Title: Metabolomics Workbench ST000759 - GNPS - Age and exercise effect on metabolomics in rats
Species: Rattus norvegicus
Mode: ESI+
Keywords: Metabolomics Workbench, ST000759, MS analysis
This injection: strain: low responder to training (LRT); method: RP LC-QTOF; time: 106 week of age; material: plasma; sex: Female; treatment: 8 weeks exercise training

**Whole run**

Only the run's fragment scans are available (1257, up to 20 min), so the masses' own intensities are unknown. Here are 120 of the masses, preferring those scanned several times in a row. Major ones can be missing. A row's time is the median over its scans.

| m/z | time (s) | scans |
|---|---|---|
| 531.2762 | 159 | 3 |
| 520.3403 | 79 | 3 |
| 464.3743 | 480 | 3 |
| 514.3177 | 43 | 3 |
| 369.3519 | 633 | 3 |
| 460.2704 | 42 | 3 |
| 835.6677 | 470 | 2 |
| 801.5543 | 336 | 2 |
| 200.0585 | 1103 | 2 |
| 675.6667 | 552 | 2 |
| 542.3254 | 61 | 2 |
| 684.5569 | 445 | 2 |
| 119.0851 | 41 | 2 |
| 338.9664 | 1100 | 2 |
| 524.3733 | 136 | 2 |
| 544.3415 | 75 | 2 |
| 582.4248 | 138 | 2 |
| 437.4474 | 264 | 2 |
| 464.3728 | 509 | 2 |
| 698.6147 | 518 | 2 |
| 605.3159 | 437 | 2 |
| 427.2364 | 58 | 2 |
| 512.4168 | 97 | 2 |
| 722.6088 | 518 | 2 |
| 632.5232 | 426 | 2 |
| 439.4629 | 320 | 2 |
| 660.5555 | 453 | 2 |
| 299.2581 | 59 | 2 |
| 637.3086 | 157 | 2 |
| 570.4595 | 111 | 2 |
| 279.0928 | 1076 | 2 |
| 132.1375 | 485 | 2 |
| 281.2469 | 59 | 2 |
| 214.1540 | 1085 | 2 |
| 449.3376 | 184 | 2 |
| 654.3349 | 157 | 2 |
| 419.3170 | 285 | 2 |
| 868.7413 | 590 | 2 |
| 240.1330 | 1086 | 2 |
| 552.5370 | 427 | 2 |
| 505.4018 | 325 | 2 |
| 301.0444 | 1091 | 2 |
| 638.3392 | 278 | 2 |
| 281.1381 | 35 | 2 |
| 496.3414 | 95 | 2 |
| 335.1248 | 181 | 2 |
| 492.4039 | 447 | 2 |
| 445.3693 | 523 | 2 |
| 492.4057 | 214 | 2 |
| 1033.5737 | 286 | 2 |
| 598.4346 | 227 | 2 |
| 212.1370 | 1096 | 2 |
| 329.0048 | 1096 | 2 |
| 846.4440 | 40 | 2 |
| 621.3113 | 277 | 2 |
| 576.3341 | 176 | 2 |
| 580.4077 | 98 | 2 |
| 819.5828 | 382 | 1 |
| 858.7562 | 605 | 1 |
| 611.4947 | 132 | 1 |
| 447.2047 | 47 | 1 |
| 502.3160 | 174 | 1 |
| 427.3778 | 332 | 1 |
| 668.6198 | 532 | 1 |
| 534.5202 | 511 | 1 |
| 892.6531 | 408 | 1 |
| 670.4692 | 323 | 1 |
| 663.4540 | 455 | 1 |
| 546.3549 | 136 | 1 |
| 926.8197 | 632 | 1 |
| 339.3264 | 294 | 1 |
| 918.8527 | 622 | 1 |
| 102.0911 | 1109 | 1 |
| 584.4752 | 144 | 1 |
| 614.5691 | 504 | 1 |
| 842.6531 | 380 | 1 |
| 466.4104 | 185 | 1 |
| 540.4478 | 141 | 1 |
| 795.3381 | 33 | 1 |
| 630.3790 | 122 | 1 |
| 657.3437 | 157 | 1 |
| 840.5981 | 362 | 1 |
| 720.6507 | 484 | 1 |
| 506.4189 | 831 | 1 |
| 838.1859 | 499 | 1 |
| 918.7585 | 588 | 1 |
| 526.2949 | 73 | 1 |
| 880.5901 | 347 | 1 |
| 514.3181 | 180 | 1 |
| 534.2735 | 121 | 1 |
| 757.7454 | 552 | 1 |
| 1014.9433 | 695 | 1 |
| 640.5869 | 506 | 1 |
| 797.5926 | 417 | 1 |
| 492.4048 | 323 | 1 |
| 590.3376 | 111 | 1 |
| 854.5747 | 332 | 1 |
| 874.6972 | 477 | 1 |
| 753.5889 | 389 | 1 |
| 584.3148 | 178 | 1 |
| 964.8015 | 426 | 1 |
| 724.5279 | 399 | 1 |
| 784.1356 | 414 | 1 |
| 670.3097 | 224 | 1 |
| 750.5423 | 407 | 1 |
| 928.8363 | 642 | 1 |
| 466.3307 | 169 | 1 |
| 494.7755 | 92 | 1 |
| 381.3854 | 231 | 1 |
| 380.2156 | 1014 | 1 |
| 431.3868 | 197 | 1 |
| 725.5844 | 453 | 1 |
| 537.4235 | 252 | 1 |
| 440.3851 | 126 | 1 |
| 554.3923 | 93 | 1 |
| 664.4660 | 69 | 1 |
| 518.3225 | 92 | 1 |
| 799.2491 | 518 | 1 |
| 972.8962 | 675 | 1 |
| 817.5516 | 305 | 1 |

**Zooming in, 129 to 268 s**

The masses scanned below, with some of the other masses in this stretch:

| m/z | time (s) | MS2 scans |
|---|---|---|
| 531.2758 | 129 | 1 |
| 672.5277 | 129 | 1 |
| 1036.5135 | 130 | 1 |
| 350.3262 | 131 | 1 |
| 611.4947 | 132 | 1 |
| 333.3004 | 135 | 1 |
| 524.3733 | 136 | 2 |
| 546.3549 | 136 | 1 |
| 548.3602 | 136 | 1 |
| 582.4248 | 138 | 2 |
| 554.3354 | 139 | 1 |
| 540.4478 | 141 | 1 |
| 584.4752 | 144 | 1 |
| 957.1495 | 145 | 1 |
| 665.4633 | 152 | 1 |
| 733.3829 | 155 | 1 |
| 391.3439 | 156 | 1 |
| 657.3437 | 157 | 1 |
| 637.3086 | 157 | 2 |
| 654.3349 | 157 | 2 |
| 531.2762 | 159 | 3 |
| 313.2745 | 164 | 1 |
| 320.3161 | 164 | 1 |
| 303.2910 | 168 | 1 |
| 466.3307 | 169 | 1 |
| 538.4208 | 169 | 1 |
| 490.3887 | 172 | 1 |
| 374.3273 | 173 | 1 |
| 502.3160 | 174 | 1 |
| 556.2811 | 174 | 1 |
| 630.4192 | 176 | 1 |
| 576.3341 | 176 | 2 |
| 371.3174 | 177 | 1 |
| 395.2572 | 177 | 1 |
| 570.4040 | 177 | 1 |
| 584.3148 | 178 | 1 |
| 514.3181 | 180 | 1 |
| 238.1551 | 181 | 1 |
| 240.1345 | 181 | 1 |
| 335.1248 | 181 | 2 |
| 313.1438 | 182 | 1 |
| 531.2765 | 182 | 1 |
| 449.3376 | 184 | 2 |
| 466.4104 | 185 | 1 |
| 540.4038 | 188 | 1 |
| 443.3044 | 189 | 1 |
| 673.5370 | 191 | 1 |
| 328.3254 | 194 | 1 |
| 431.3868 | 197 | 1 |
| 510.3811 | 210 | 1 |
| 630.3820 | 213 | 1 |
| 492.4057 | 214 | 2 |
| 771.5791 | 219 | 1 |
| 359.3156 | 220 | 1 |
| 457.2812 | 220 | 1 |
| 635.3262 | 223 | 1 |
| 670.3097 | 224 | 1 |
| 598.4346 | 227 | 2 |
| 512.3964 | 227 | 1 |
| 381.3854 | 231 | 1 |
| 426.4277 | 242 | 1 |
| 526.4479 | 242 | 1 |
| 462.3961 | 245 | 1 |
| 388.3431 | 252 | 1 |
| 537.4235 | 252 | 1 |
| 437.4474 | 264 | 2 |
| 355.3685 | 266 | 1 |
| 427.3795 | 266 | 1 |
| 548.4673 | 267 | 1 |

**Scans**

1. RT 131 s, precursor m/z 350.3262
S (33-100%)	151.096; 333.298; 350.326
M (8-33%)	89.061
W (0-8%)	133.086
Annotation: Tentatively 2-[2-(2-tridecoxyethoxy)ethoxy]ethanol, CCCCCCCCCCCCCOCCOCCOCCO or a related isomer (C19H40O4, [M+NH4]+). (p = 0.51).
Peaks:
151.096 C6H15O4+ (loss of C13H29N)
350.326 precursor

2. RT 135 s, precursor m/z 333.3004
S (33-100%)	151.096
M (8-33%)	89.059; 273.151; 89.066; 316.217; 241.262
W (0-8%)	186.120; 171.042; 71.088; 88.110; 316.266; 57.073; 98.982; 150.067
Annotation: Appears at about the same time as scan 1, and together they fit one molecule, C19H40O4, as [M+NH4]+ there and [M+H]+ here. That would make the ion C19H41O4+.
Peaks:
151.096 C6H15O4+ (loss of C13H26)
Candidates for C19H40O4 [M+H]+, with the chance of each:
2-[2-(2-tridecoxyethoxy)ethoxy]ethanol, CCCCCCCCCCCCCOCCOCCOCCO: 0.35
something else: 0.65

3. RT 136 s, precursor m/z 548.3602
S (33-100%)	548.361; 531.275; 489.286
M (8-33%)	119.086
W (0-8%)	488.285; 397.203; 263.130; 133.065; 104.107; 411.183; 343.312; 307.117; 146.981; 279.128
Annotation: The ion is C26H54NNaO7P+. What was isolated is the M+2 isotope of that ion. (p = 0.90)

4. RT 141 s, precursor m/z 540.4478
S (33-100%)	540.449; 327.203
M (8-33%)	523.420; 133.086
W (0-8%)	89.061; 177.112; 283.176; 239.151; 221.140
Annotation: Ion C28H62NO8+, likely [M+NH4]+ of C28H58O8; structure open. (p = 0.87).
Peaks:
283.176 C12H27O7+
327.203 C14H31O8+
523.420 C28H59O8+ (loss of NH3)
540.449 precursor
Candidates for C28H58O8 [M+NH4]+, with the chance of each:
CCCCCCCCCCCCCCOCCOCCOCCOCCOCCOCCOCCO: 0.26
CCCCCCCCCCCCC(C)OCCOCCOCCOCCOCCOCCOCCO (in silico): 0.06
something else: 0.68

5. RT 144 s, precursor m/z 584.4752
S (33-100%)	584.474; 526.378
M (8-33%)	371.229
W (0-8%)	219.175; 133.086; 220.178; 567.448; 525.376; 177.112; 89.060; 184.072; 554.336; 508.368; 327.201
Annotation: The ion is C30H66NO9+. (p = 0.96).
Peaks:
89.060 C4H9O2+
133.086 C6H13O3+
177.112 C8H17O4+
219.175 C15H23O+
327.201 C14H31O8+
371.229 C16H35O9+
567.448 C30H63O9+ (loss of NH3)
584.474 precursor

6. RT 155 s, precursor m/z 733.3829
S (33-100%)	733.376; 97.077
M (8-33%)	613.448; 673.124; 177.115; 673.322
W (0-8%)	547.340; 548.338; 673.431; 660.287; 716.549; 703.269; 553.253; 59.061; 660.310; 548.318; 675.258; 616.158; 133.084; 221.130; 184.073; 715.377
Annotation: Low-mass fragments fit 97.077 C5H9N2+, 59.061 C2H7N2+.

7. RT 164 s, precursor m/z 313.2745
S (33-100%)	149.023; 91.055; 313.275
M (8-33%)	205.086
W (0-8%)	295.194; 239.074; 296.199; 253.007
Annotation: Ion formula probably C19H37O3+. Another ion of the same compound would help confirm this.

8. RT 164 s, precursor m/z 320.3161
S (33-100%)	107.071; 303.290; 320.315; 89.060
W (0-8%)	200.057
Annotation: Tentatively 2-(2-tetradecoxyethoxy)ethanol, CCCCCCCCCCCCCCOCCOCCO or a related isomer (C18H38O3, [M+NH4]+). (p = 0.62).
Peaks:
107.071 C4H11O3+
303.290 C18H39O3+ (loss of NH3)
320.315 precursor

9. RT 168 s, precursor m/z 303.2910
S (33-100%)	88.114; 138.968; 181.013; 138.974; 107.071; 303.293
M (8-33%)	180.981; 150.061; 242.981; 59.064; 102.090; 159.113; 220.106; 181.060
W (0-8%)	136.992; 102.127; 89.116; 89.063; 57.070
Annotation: Comes out with scan 8, and together they fit one molecule, C18H38O3, as [M+NH4]+ there and [M+H]+ here. The ion is then C18H39O3+.

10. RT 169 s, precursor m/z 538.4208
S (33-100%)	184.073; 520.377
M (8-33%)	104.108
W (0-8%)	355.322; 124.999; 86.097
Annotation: A weak lead: LPC O-20:0, C28H60NO6P, [M+H]+. (p = 0.64).
Peaks:
104.108 C5H14NO+
184.073 C5H15NO4P+
355.322 C22H43O3+

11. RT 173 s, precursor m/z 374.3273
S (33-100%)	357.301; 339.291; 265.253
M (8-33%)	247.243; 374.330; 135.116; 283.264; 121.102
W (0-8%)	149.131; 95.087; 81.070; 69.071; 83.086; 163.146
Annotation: Lipid MG 18:1 (C21H40O4, [M+NH4]+); chains and positions are not fixed. (p = 0.91).
Peaks:
121.102 C9H13+
135.116 C10H15+
247.243 C18H31+
265.253 C18H33O+
283.264 C18H35O2+ (loss of C3H9NO2)
339.291 C21H39O3+ (loss of H2O + NH3)
357.301 C21H41O4+ (loss of NH3)
374.330 precursor

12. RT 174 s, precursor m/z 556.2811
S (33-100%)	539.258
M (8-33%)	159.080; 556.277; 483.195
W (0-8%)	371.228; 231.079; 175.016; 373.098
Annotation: Formula candidates: C30H39FN3O6+, score 0.53. If C30H39FN3O6+: fragments: 539.258 C30H36FN2O6+, 483.195 C26H28FN2O6+, 231.079 C9H12FN2O4+, 175.016 C5H4FN2O4+, 159.080 C11H11O+.

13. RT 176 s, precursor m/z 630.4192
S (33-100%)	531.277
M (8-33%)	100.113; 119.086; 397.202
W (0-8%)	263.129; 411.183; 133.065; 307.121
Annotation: Low-mass fragments fit 119.086 C9H11+, 100.113 C6H14N+.

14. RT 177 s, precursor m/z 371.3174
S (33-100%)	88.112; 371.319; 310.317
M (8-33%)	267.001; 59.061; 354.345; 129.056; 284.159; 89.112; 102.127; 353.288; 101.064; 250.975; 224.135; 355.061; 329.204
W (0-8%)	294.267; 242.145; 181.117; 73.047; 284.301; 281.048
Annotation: Low-mass fragments fit 88.112 C5H14N+, 59.061 C2H7N2+.

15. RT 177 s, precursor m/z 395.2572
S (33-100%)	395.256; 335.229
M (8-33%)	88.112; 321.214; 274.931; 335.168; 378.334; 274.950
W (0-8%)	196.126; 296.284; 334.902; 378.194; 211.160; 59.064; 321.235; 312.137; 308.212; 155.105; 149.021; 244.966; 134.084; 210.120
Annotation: Comes out with scan 11, and together they fit one molecule, C21H40O4, as [M+NH4]+ there and [M+K]+ here. That would make the ion C21H40KO4+.

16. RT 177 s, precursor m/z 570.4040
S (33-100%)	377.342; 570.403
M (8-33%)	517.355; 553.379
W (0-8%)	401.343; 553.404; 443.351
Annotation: Tentatively CCCCCCCCCCCCCCCCCCCc1cc(O)cc(OC2OC(C(=O)O)C(O)C(O)C2O)c1 or a related isomer (C31H52O8, [M+NH4]+). (p = 0.68).
Peaks:
377.342 C25H45O2+ (loss of C6H11NO6)
401.343 C27H45O2+ (loss of C4H11NO6)
517.355 C31H49O6+ (loss of 2 H2O + NH3)
570.403 precursor

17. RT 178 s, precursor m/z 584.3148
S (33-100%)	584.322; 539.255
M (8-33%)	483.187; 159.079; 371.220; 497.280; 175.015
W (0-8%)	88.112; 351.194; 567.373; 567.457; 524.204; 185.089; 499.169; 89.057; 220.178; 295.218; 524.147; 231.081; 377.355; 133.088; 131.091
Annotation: Precursor loses C2H7N to 539.255. Low-mass fragments fit 88.112 C5H14N+.

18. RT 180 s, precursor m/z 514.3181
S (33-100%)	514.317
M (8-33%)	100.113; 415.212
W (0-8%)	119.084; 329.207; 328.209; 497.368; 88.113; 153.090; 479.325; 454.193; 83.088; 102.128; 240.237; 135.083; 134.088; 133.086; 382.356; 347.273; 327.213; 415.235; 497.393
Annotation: Low-mass fragments fit 102.128 C6H16N+, 100.113 C6H14N+, 88.113 C5H14N+.

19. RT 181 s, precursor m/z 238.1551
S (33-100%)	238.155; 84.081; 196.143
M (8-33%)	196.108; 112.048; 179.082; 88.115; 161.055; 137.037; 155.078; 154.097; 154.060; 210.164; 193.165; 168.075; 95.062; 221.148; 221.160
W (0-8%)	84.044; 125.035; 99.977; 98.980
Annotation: Ion formula probably C12H20N3O2+. Another ion of the same compound would help confirm this.

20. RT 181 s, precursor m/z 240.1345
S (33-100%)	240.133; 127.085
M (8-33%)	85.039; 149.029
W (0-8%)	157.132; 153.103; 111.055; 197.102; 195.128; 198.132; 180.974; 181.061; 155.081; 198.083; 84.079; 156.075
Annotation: Low-mass fragments fit 111.055 C5H7N2O+, 85.039 C3H5N2O+.

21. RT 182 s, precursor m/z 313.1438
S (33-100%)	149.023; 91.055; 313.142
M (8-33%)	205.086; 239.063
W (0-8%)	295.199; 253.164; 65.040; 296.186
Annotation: Likely Benzyl butyl phthalate, CCCCOC(=O)c1ccccc1C(=O)OCc1ccccc1 or a close isomer (C19H20O4, [M+H]+). (p = 0.80).
Peaks:
91.055 C7H7+
149.023 C8H5O3+ (loss of C11H16O)
205.086 C12H13O3+ (loss of C7H8O)
313.142 precursor
Candidates for C19H20O4 [M+H]+, with the chance of each:
Benzyl butyl phthalate, CCCCOC(=O)c1ccccc1C(=O)OCc1ccccc1: 0.44
something else: 0.56

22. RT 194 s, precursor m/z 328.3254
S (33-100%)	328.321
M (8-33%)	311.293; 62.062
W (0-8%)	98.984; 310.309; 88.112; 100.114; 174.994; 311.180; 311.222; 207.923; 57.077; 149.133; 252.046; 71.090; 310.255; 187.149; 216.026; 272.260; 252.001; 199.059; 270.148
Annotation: Low-mass fragments fit 88.112 C5H14N+.

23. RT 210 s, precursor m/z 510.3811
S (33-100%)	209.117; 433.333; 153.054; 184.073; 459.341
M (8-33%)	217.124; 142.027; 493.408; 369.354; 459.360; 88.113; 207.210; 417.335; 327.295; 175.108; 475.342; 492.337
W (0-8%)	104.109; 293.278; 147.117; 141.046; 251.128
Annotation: Precursor loses H2O + NH3 to 475.342. Low-mass fragments fit 147.117 C11H15+, 88.113 C5H14N+.

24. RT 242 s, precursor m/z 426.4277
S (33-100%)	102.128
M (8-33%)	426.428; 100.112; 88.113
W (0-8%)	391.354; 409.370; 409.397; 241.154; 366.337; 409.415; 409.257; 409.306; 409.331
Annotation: Low-mass fragments fit 102.128 C6H16N+, 100.112 C6H14N+, 88.113 C5H14N+.

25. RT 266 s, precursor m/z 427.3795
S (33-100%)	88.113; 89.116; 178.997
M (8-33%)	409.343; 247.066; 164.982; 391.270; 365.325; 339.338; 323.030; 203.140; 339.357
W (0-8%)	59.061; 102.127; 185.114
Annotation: Low-mass fragments fit 102.127 C6H16N+, 88.113 C5H14N+, 59.061 C2H7N2+.

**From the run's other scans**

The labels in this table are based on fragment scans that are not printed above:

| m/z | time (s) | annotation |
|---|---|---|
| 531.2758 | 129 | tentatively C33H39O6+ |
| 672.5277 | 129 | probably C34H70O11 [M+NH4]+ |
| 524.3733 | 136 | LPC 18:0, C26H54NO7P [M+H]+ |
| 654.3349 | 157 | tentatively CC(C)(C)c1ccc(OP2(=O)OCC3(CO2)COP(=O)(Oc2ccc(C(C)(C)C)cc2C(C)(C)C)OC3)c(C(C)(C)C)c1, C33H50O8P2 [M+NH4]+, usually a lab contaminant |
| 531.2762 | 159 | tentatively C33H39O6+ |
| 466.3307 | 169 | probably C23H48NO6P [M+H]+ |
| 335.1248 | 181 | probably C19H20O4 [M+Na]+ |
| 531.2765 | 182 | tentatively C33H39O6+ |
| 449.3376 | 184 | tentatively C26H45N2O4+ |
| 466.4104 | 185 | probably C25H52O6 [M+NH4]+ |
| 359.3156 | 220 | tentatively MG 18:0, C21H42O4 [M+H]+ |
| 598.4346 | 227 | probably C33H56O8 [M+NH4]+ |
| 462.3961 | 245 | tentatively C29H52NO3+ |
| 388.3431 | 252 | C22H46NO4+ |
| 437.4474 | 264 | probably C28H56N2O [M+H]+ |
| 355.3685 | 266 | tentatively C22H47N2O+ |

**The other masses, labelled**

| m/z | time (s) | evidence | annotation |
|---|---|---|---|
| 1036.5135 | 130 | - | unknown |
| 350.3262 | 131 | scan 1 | tentatively 2-[2-(2-tridecoxyethoxy)ethoxy]ethanol or an isomer, C19H40O4 [M+NH4]+, usually a lab contaminant |
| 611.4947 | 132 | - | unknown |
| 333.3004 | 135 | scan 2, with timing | probably [M+H]+ of the molecule that gives 350.3262 (tentatively 2-[2-(2-tridecoxyethoxy)ethoxy]ethanol or an isomer), usually a lab contaminant |
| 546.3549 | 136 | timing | probably [M+Na]+ of the molecule that gives 524.3733 (LPC 18:0) |
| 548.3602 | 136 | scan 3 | perhaps an isotope peak of C26H54NNaO7P+ |
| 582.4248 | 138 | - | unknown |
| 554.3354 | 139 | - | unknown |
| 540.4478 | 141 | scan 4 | probably C28H58O8 [M+NH4]+, in a PEG-type series, so probably a contaminant |
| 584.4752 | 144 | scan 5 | C30H66NO9+, in a PEG-type series, so probably a contaminant |
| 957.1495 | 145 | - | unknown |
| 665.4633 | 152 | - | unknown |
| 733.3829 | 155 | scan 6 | unknown |
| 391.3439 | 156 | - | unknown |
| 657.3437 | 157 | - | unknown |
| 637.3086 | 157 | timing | probably [M+H]+ of the molecule that gives 654.3349 (C33H50O8P2), usually a lab contaminant |
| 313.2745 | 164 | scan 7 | tentatively C19H37O3+ |
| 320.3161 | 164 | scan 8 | tentatively 2-(2-tetradecoxyethoxy)ethanol or an isomer, C18H38O3 [M+NH4]+, usually a lab contaminant |
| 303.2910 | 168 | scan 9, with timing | probably [M+H]+ of the molecule that gives 320.3161 (tentatively 2-(2-tetradecoxyethoxy)ethanol or an isomer), usually a lab contaminant |
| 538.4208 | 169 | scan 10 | tentatively LPC O-20:0, C28H60NO6P [M+H]+ |
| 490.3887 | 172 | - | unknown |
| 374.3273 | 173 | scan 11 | MG 18:1, C21H40O4 [M+NH4]+ |
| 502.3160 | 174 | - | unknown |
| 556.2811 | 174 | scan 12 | unknown |
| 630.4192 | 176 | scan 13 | unknown |
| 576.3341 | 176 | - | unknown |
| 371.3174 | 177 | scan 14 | unknown |
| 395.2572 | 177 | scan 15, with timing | probably [M+K]+ of the molecule that gives 374.3273 (MG 18:1) |
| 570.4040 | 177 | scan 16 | tentatively CCCCCCCCCCCCCCCCCCCc1cc(O)cc(OC2OC(C(=O)O)C(O)C(O)C2O)c1 or an isomer, C31H52O8 [M+NH4]+ |
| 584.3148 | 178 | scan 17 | unknown |
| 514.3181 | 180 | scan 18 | unknown |
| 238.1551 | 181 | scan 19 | tentatively C12H20N3O2+ |
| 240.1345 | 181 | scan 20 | unknown |
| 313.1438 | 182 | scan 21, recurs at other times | likely Benzyl butyl phthalate or an isomer, C19H20O4 [M+H]+, usually a lab contaminant (perhaps background, or a peak's tail) |
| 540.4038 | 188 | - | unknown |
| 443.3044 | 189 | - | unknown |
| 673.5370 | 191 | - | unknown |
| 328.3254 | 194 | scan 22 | unknown |
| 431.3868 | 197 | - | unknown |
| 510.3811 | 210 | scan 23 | unknown |
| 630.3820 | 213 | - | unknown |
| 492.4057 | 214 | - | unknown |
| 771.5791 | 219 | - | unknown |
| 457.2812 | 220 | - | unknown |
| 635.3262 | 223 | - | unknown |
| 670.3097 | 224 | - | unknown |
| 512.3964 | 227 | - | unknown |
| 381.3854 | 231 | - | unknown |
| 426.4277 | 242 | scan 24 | unknown |
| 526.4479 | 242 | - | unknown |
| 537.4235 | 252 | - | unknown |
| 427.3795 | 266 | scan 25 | unknown |
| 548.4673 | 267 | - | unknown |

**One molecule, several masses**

- At 131 s, 2 masses probably come from one molecule, tentatively 2-[2-(2-tridecoxyethoxy)ethoxy]ethanol or an isomer (C19H40O4), usually a lab contaminant: 350.3262 [M+NH4]+ and 333.3004 [M+H]+.
- At 136 s, 2 masses probably come from one molecule, LPC 18:0 (C26H54NO7P): 524.3733 [M+H]+ and 546.3549 [M+Na]+.
- At 157 s, 2 masses probably come from one molecule, tentatively CC(C)(C)c1ccc(OP2(=O)OCC3(CO2)COP(=O)(Oc2ccc(C(C)(C)C)cc2C(C)(C)C)OC3)c(C(C)(C)C)c1 (C33H50O8P2), usually a lab contaminant: 654.3349 [M+NH4]+ and 637.3086 [M+H]+.
- At 164 s, 2 masses probably come from one molecule, tentatively 2-(2-tetradecoxyethoxy)ethanol or an isomer (C18H38O3), usually a lab contaminant: 320.3161 [M+NH4]+ and 303.2910 [M+H]+.
- At 173 s, 2 masses probably come from one molecule, MG 18:1 (C21H40O4): 374.3273 [M+NH4]+ and 395.2572 [M+K]+.